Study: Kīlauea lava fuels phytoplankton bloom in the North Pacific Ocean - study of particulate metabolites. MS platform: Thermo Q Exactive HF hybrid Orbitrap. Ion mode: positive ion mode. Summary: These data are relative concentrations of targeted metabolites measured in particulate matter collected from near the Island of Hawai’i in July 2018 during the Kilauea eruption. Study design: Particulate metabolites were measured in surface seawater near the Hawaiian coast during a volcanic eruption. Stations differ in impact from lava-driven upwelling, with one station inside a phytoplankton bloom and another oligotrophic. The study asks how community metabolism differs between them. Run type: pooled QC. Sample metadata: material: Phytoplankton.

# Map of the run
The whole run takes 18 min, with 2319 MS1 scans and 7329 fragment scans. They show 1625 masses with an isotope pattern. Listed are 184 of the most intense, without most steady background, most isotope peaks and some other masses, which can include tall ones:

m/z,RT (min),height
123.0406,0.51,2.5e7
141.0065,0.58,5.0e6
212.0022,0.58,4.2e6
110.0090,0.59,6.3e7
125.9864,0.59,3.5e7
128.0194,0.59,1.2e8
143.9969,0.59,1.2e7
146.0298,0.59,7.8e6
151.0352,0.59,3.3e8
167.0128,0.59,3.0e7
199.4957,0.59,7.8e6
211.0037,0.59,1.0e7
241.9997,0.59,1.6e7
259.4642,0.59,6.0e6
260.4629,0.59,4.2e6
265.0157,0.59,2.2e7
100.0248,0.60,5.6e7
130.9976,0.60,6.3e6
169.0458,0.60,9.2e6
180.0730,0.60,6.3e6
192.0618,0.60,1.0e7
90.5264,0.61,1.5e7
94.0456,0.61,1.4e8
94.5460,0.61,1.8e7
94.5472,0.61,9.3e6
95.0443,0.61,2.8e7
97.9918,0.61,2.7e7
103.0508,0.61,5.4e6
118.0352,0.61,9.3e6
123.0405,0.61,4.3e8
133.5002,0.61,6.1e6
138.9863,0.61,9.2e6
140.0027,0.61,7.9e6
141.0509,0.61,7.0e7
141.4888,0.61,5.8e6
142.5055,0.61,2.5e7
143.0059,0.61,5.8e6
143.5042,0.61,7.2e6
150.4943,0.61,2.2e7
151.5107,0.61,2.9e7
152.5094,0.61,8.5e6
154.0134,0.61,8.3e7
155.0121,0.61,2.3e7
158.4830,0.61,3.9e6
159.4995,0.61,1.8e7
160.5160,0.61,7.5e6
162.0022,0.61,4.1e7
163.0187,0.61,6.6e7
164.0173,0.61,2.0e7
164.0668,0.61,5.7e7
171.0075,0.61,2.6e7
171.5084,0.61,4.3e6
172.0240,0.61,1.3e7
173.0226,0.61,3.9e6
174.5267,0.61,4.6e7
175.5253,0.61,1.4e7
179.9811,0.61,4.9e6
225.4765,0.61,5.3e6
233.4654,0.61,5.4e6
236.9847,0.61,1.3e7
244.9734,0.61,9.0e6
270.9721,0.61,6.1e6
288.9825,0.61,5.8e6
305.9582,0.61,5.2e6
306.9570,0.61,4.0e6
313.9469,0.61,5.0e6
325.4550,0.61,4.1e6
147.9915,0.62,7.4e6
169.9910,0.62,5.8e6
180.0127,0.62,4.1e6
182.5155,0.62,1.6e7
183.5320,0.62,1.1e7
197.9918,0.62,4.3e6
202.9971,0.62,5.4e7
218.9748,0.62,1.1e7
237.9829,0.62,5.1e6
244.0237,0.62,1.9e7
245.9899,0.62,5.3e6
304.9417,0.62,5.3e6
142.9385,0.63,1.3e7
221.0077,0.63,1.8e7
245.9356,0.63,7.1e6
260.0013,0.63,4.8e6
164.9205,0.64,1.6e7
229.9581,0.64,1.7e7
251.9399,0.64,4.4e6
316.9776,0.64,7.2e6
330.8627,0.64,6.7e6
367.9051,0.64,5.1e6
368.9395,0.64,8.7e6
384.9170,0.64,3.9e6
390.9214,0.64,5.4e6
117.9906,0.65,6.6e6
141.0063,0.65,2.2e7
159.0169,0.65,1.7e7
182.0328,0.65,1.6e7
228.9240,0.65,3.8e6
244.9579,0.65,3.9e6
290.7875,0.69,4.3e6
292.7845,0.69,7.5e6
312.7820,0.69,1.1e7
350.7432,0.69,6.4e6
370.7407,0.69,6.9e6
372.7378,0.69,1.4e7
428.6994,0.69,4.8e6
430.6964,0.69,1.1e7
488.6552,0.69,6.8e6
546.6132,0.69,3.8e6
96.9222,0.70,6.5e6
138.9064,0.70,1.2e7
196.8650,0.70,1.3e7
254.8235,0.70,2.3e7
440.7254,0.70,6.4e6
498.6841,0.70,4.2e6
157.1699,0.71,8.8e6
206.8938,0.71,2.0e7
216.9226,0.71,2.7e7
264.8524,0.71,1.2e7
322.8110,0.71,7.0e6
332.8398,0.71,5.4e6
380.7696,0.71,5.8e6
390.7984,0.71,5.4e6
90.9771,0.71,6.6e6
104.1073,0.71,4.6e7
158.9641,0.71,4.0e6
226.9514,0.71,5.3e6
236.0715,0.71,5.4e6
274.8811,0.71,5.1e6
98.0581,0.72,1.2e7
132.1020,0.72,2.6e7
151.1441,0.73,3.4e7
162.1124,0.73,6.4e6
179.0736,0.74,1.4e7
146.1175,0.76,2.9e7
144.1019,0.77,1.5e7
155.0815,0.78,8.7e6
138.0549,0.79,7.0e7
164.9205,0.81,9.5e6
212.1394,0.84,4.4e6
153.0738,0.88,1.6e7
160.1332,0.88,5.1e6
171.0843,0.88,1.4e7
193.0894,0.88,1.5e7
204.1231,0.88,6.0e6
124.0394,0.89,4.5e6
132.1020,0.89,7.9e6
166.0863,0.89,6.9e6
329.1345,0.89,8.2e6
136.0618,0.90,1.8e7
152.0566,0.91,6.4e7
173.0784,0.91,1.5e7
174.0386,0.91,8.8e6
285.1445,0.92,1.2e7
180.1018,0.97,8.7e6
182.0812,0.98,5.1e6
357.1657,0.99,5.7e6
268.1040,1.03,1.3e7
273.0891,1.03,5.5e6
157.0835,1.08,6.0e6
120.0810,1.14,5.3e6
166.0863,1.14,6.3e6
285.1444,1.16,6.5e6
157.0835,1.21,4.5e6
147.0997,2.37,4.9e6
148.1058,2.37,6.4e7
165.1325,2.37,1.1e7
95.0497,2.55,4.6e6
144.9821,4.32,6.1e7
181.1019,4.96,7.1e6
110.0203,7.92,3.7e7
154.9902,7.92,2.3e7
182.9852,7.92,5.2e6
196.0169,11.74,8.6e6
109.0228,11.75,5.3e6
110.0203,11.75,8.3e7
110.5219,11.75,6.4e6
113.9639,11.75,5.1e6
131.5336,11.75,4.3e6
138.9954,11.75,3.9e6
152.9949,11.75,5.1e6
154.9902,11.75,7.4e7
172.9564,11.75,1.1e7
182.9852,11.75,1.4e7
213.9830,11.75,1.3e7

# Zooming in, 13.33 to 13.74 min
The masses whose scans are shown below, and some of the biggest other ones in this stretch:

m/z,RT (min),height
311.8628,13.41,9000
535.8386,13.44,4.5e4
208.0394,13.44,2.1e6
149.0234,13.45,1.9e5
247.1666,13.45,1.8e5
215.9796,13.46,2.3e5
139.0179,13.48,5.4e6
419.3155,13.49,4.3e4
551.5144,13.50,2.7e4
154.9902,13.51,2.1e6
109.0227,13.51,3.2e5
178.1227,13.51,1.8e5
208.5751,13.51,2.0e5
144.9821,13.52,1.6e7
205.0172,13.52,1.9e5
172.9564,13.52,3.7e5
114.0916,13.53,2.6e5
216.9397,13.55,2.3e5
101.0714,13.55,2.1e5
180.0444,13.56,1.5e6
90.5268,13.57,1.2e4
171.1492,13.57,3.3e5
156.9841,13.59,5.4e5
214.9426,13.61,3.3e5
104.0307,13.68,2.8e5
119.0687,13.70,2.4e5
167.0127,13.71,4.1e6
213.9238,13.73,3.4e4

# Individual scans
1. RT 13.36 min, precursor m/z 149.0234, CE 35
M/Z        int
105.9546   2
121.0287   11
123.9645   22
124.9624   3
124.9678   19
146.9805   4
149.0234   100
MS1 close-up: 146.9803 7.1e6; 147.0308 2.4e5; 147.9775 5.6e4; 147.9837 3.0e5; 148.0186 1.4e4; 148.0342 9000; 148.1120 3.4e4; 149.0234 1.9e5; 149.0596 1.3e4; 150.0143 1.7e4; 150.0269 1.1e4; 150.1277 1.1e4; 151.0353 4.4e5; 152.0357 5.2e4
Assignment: Best ion formula, uncertain: C8H5O3+.

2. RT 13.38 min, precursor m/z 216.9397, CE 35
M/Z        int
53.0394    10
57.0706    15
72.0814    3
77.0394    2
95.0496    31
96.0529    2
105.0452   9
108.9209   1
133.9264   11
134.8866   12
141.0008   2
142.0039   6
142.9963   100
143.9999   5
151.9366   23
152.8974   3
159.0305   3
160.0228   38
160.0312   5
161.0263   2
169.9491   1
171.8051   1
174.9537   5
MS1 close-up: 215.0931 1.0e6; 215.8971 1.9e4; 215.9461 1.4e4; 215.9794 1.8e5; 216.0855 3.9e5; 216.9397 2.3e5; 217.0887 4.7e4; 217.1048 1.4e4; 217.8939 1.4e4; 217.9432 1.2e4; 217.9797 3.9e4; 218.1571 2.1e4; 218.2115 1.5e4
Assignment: No formula scored well. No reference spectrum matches.

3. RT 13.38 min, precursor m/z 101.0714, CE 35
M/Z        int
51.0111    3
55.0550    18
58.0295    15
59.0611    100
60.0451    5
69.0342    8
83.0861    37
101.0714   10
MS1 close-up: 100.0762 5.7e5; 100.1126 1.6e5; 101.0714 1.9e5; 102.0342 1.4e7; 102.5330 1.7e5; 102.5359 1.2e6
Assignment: C4H9N2O+; most likely C4H8N2O as [M+H]+. No structure assigned. Confidence 0.90. Likely class: Carboxylic acids and derivatives.
Peak assignments: 58.0295 C2H4NO+ (C2H5N lost) | 59.0611 C2H7N2+ (C2H2O lost) | 60.0451 C2H6NO+ (C2H3N lost) | 101.0714 C4H9N2O+ (precursor)
Candidates for C4H8N2O [M+H]+, with the chance of each: 20% CC(=O)N(C)C=N (in silico) | 80% none of these

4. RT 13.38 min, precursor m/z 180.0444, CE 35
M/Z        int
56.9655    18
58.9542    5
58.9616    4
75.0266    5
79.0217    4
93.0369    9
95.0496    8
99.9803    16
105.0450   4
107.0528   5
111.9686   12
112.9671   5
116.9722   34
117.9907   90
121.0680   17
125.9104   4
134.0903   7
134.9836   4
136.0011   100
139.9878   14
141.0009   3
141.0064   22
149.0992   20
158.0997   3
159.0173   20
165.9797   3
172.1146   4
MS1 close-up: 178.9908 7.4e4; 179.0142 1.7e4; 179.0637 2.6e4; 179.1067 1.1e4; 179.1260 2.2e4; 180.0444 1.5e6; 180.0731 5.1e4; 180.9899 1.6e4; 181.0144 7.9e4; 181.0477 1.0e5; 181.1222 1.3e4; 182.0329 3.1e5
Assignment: Probably not a sample metabolite as such: calcium adduct ion, CaC6H10N3O+. This scan alone may not settle the call. Confidence 0.88.

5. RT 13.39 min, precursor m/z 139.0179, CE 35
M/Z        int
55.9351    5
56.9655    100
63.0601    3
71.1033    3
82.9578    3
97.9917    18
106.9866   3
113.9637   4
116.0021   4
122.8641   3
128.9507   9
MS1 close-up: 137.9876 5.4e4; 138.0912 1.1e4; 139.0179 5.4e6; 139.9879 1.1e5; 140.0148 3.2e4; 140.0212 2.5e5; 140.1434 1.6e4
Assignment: Likely inorganic or metal-containing ion. Confidence 0.80.

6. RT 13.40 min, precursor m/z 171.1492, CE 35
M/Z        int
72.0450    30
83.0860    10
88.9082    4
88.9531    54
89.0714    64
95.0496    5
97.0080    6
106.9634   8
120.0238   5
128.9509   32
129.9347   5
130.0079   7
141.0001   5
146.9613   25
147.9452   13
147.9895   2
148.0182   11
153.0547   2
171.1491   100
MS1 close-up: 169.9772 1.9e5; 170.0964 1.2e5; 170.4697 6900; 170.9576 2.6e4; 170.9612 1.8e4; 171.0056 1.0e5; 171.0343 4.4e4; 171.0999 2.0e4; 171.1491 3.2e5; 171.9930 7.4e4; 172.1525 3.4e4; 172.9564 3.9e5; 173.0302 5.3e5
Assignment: [M+H]+ of C9H18N2O; best candidate, uncertain: 3-Cyclohexyl-1,1-dimethylurea, CN(C)C(=O)NC1CCCCC1.

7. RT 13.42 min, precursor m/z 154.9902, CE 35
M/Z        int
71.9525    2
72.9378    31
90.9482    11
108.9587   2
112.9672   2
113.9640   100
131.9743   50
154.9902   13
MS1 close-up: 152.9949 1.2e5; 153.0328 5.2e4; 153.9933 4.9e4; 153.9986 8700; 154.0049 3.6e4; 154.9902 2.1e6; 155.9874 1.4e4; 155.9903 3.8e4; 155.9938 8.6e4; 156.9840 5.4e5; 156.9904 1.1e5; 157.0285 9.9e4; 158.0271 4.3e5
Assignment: Likely inorganic or metal-containing ion. Confidence 0.80.

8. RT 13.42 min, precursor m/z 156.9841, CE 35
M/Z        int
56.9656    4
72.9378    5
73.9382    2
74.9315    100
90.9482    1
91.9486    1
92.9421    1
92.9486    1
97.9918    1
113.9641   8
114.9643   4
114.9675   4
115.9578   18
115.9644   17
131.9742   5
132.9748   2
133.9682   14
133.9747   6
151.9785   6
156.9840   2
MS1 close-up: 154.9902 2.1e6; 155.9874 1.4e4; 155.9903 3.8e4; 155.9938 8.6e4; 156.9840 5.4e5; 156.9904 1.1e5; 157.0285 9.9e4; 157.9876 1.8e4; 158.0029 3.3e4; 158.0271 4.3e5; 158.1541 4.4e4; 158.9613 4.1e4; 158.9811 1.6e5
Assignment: Likely inorganic or metal-containing ion. Confidence 0.80.

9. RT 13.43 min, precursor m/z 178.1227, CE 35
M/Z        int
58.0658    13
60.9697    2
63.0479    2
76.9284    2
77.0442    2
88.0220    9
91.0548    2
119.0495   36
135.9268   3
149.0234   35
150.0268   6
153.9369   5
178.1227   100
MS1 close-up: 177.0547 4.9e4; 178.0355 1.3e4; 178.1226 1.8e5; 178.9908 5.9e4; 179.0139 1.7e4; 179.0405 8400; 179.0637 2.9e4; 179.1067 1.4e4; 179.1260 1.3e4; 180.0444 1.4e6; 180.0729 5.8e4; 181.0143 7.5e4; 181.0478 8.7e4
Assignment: Best ion formula, uncertain: C11H16NO+.

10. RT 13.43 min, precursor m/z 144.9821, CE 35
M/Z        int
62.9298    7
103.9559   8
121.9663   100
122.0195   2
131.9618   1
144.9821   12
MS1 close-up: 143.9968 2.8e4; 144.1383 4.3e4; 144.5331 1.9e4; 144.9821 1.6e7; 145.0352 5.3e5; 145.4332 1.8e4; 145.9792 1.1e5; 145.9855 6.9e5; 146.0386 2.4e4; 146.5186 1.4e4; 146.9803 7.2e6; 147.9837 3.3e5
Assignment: Likely inorganic or metal-containing ion. Confidence 0.80.

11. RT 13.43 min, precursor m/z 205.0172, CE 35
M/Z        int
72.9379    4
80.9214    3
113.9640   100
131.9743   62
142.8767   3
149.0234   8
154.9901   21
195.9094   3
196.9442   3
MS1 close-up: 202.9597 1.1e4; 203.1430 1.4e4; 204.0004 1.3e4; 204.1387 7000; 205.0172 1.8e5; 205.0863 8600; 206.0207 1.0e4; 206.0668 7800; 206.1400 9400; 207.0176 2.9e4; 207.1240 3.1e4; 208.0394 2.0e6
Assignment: Likely inorganic or metal-containing ion. Confidence 0.80.

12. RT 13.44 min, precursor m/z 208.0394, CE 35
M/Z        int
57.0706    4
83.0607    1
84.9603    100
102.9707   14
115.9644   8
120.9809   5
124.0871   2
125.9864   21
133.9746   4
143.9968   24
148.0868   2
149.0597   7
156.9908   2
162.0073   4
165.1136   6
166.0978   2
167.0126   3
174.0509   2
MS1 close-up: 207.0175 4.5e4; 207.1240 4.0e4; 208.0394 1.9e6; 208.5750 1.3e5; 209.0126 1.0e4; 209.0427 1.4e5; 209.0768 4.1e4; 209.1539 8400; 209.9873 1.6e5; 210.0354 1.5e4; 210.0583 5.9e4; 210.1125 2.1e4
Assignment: Probably not a sample metabolite as such: calcium adduct ion, CaC7H10N3O2+. Confidence 0.80.

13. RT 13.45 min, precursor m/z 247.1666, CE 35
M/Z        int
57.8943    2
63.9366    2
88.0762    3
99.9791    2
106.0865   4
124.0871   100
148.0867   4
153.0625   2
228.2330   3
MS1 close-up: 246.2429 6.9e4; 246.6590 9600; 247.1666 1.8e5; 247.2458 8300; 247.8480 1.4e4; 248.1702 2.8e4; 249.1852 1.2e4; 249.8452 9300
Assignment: The ion is C12H19N6+. Confidence 0.97.
Peak assignments: 124.0871 C6H10N3+

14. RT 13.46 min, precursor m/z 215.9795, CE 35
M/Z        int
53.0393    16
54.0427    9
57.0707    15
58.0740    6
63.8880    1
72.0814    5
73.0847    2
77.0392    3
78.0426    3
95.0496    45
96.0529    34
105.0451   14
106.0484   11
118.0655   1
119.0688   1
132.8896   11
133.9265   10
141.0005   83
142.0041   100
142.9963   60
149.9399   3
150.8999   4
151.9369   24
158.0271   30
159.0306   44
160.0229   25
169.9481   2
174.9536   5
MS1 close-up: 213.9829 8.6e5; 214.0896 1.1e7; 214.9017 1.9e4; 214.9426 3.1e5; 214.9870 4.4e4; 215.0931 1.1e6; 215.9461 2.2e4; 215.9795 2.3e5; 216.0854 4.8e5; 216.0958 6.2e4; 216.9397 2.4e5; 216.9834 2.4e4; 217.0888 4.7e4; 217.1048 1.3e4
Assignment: No formula scored well. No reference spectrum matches. The spectrum may be mixed.

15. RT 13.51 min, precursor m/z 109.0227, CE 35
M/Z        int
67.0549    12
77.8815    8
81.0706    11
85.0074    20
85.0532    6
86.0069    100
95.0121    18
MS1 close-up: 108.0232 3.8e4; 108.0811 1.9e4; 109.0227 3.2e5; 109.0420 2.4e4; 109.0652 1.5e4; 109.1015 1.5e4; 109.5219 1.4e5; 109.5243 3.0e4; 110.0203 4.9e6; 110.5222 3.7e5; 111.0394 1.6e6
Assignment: No formula scored well. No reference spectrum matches.

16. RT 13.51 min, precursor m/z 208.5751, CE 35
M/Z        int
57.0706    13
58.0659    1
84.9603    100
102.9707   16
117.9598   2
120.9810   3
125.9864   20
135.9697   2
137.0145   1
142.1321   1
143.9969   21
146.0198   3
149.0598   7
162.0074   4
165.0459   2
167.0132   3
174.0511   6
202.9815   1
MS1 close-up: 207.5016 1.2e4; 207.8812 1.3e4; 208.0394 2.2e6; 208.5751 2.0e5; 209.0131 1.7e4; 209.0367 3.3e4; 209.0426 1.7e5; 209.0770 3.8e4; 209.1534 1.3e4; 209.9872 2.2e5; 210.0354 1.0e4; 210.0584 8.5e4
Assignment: Likely inorganic or metal-containing ion. This scan alone may not settle the call. Confidence 0.78. The spectrum may be mixed.

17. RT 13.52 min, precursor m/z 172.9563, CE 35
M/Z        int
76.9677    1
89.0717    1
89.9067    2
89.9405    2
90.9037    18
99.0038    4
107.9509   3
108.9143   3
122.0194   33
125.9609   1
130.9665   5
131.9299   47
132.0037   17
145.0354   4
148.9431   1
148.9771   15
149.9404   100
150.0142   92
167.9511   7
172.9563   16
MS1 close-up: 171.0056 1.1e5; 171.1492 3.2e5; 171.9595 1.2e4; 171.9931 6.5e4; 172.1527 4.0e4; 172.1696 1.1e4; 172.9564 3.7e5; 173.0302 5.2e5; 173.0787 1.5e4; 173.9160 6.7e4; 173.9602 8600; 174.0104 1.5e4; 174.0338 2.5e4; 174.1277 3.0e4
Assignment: Likely inorganic or metal-containing ion. This scan alone may not settle the call. Confidence 0.78. The spectrum may be mixed.

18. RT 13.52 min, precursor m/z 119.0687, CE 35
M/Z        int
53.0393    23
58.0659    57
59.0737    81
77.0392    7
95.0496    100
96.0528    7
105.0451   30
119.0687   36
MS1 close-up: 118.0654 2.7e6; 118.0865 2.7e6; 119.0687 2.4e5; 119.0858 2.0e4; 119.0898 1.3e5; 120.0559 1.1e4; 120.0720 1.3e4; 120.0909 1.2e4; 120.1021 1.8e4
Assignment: The ion is C8H8N+. The selected precursor is its M+1 isotope peak.

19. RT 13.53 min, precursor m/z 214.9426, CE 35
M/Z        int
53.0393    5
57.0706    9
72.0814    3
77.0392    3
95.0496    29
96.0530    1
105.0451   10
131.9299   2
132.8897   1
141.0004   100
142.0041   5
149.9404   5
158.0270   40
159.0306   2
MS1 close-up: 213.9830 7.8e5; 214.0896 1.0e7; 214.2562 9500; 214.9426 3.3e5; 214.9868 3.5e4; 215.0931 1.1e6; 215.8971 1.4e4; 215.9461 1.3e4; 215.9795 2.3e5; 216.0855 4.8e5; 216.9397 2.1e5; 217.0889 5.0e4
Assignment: No formula scored well. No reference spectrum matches. The spectrum may be mixed.

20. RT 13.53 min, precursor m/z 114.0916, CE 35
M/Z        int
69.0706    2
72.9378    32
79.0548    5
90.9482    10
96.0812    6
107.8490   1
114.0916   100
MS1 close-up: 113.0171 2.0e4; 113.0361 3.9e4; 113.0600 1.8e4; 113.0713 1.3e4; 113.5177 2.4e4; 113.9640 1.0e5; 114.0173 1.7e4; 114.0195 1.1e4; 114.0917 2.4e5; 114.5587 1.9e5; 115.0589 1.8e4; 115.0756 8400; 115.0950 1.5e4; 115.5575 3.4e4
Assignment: C6H12NO+; most likely C6H11NO as [M+H]+. No structure assigned. The spectrum may be mixed.

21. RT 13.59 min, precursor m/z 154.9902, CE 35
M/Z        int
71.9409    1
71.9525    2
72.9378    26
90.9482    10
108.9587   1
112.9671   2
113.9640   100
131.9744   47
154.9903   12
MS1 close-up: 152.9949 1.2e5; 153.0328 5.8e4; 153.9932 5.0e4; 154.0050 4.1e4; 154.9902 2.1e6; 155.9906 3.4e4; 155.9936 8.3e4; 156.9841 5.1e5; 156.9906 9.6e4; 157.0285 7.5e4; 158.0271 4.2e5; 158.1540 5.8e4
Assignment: Likely inorganic or metal-containing ion. Confidence 0.80.

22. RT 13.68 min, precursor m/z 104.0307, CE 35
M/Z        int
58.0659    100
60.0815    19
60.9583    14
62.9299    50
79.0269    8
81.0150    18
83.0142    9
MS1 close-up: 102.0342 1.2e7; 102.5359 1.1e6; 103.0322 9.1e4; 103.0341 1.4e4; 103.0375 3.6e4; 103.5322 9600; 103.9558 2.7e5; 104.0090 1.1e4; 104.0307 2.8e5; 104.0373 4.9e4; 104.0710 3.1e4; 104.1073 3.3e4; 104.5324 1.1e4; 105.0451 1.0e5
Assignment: No formula scored well. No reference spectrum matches. The spectrum may be mixed.

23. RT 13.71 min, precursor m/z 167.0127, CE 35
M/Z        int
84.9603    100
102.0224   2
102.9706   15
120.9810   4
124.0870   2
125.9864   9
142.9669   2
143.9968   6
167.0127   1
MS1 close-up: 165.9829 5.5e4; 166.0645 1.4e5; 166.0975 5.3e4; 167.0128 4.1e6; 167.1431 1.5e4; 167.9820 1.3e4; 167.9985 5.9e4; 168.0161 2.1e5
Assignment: Probably not a sample metabolite as such: calcium adduct ion, CaC5H7N2O2+. Confidence 0.89.

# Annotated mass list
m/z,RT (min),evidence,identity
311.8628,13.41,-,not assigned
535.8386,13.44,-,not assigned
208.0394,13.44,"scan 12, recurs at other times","probably a calcium adduct ion (perhaps background, or a peak's tail)"
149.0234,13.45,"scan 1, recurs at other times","tentatively C8H5O3+ (perhaps background, or a peak's tail)"
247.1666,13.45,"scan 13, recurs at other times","C12H19N6+ (perhaps background, or a peak's tail)"
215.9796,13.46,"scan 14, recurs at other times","not assigned (perhaps background, or a peak's tail)"
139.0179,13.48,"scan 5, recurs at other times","probably an inorganic or metal-containing ion (perhaps background, or a peak's tail)"
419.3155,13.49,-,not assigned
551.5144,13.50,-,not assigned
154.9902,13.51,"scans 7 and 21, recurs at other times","probably an inorganic or metal-containing ion (perhaps background, or a peak's tail)"
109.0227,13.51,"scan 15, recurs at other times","not assigned (perhaps background, or a peak's tail)"
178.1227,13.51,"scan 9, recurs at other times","tentatively C11H16NO+ (perhaps background, or a peak's tail)"
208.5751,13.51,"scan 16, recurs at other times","probably an inorganic or metal-containing ion (perhaps background, or a peak's tail)"
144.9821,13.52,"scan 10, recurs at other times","probably an inorganic or metal-containing ion (perhaps background, or a peak's tail)"
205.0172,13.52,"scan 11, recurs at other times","probably an inorganic or metal-containing ion (perhaps background, or a peak's tail)"
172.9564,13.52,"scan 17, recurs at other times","probably an inorganic or metal-containing ion (perhaps background, or a peak's tail)"
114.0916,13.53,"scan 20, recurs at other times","probably C6H11NO [M+H]+ (the spectrum may be mixed) (perhaps background, or a peak's tail)"
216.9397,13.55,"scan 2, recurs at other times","not assigned (perhaps background, or a peak's tail)"
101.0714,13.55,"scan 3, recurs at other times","probably C4H8N2O [M+H]+ (perhaps background, or a peak's tail)"
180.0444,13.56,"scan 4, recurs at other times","probably a calcium adduct ion (perhaps background, or a peak's tail)"
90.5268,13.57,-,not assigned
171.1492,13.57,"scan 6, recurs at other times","tentatively 3-Cyclohexyl-1,1-dimethylurea, C9H18N2O [M+H]+ (perhaps background, or a peak's tail)"
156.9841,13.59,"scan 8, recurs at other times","probably an inorganic or metal-containing ion (perhaps background, or a peak's tail)"
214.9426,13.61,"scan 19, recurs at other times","not assigned (perhaps background, or a peak's tail)"
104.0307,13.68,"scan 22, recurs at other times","not assigned (perhaps background, or a peak's tail)"
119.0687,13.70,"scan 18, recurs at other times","perhaps an isotope peak of C8H8N+ (perhaps background, or a peak's tail)"
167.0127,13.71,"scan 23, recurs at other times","probably a calcium adduct ion (perhaps background, or a peak's tail)"
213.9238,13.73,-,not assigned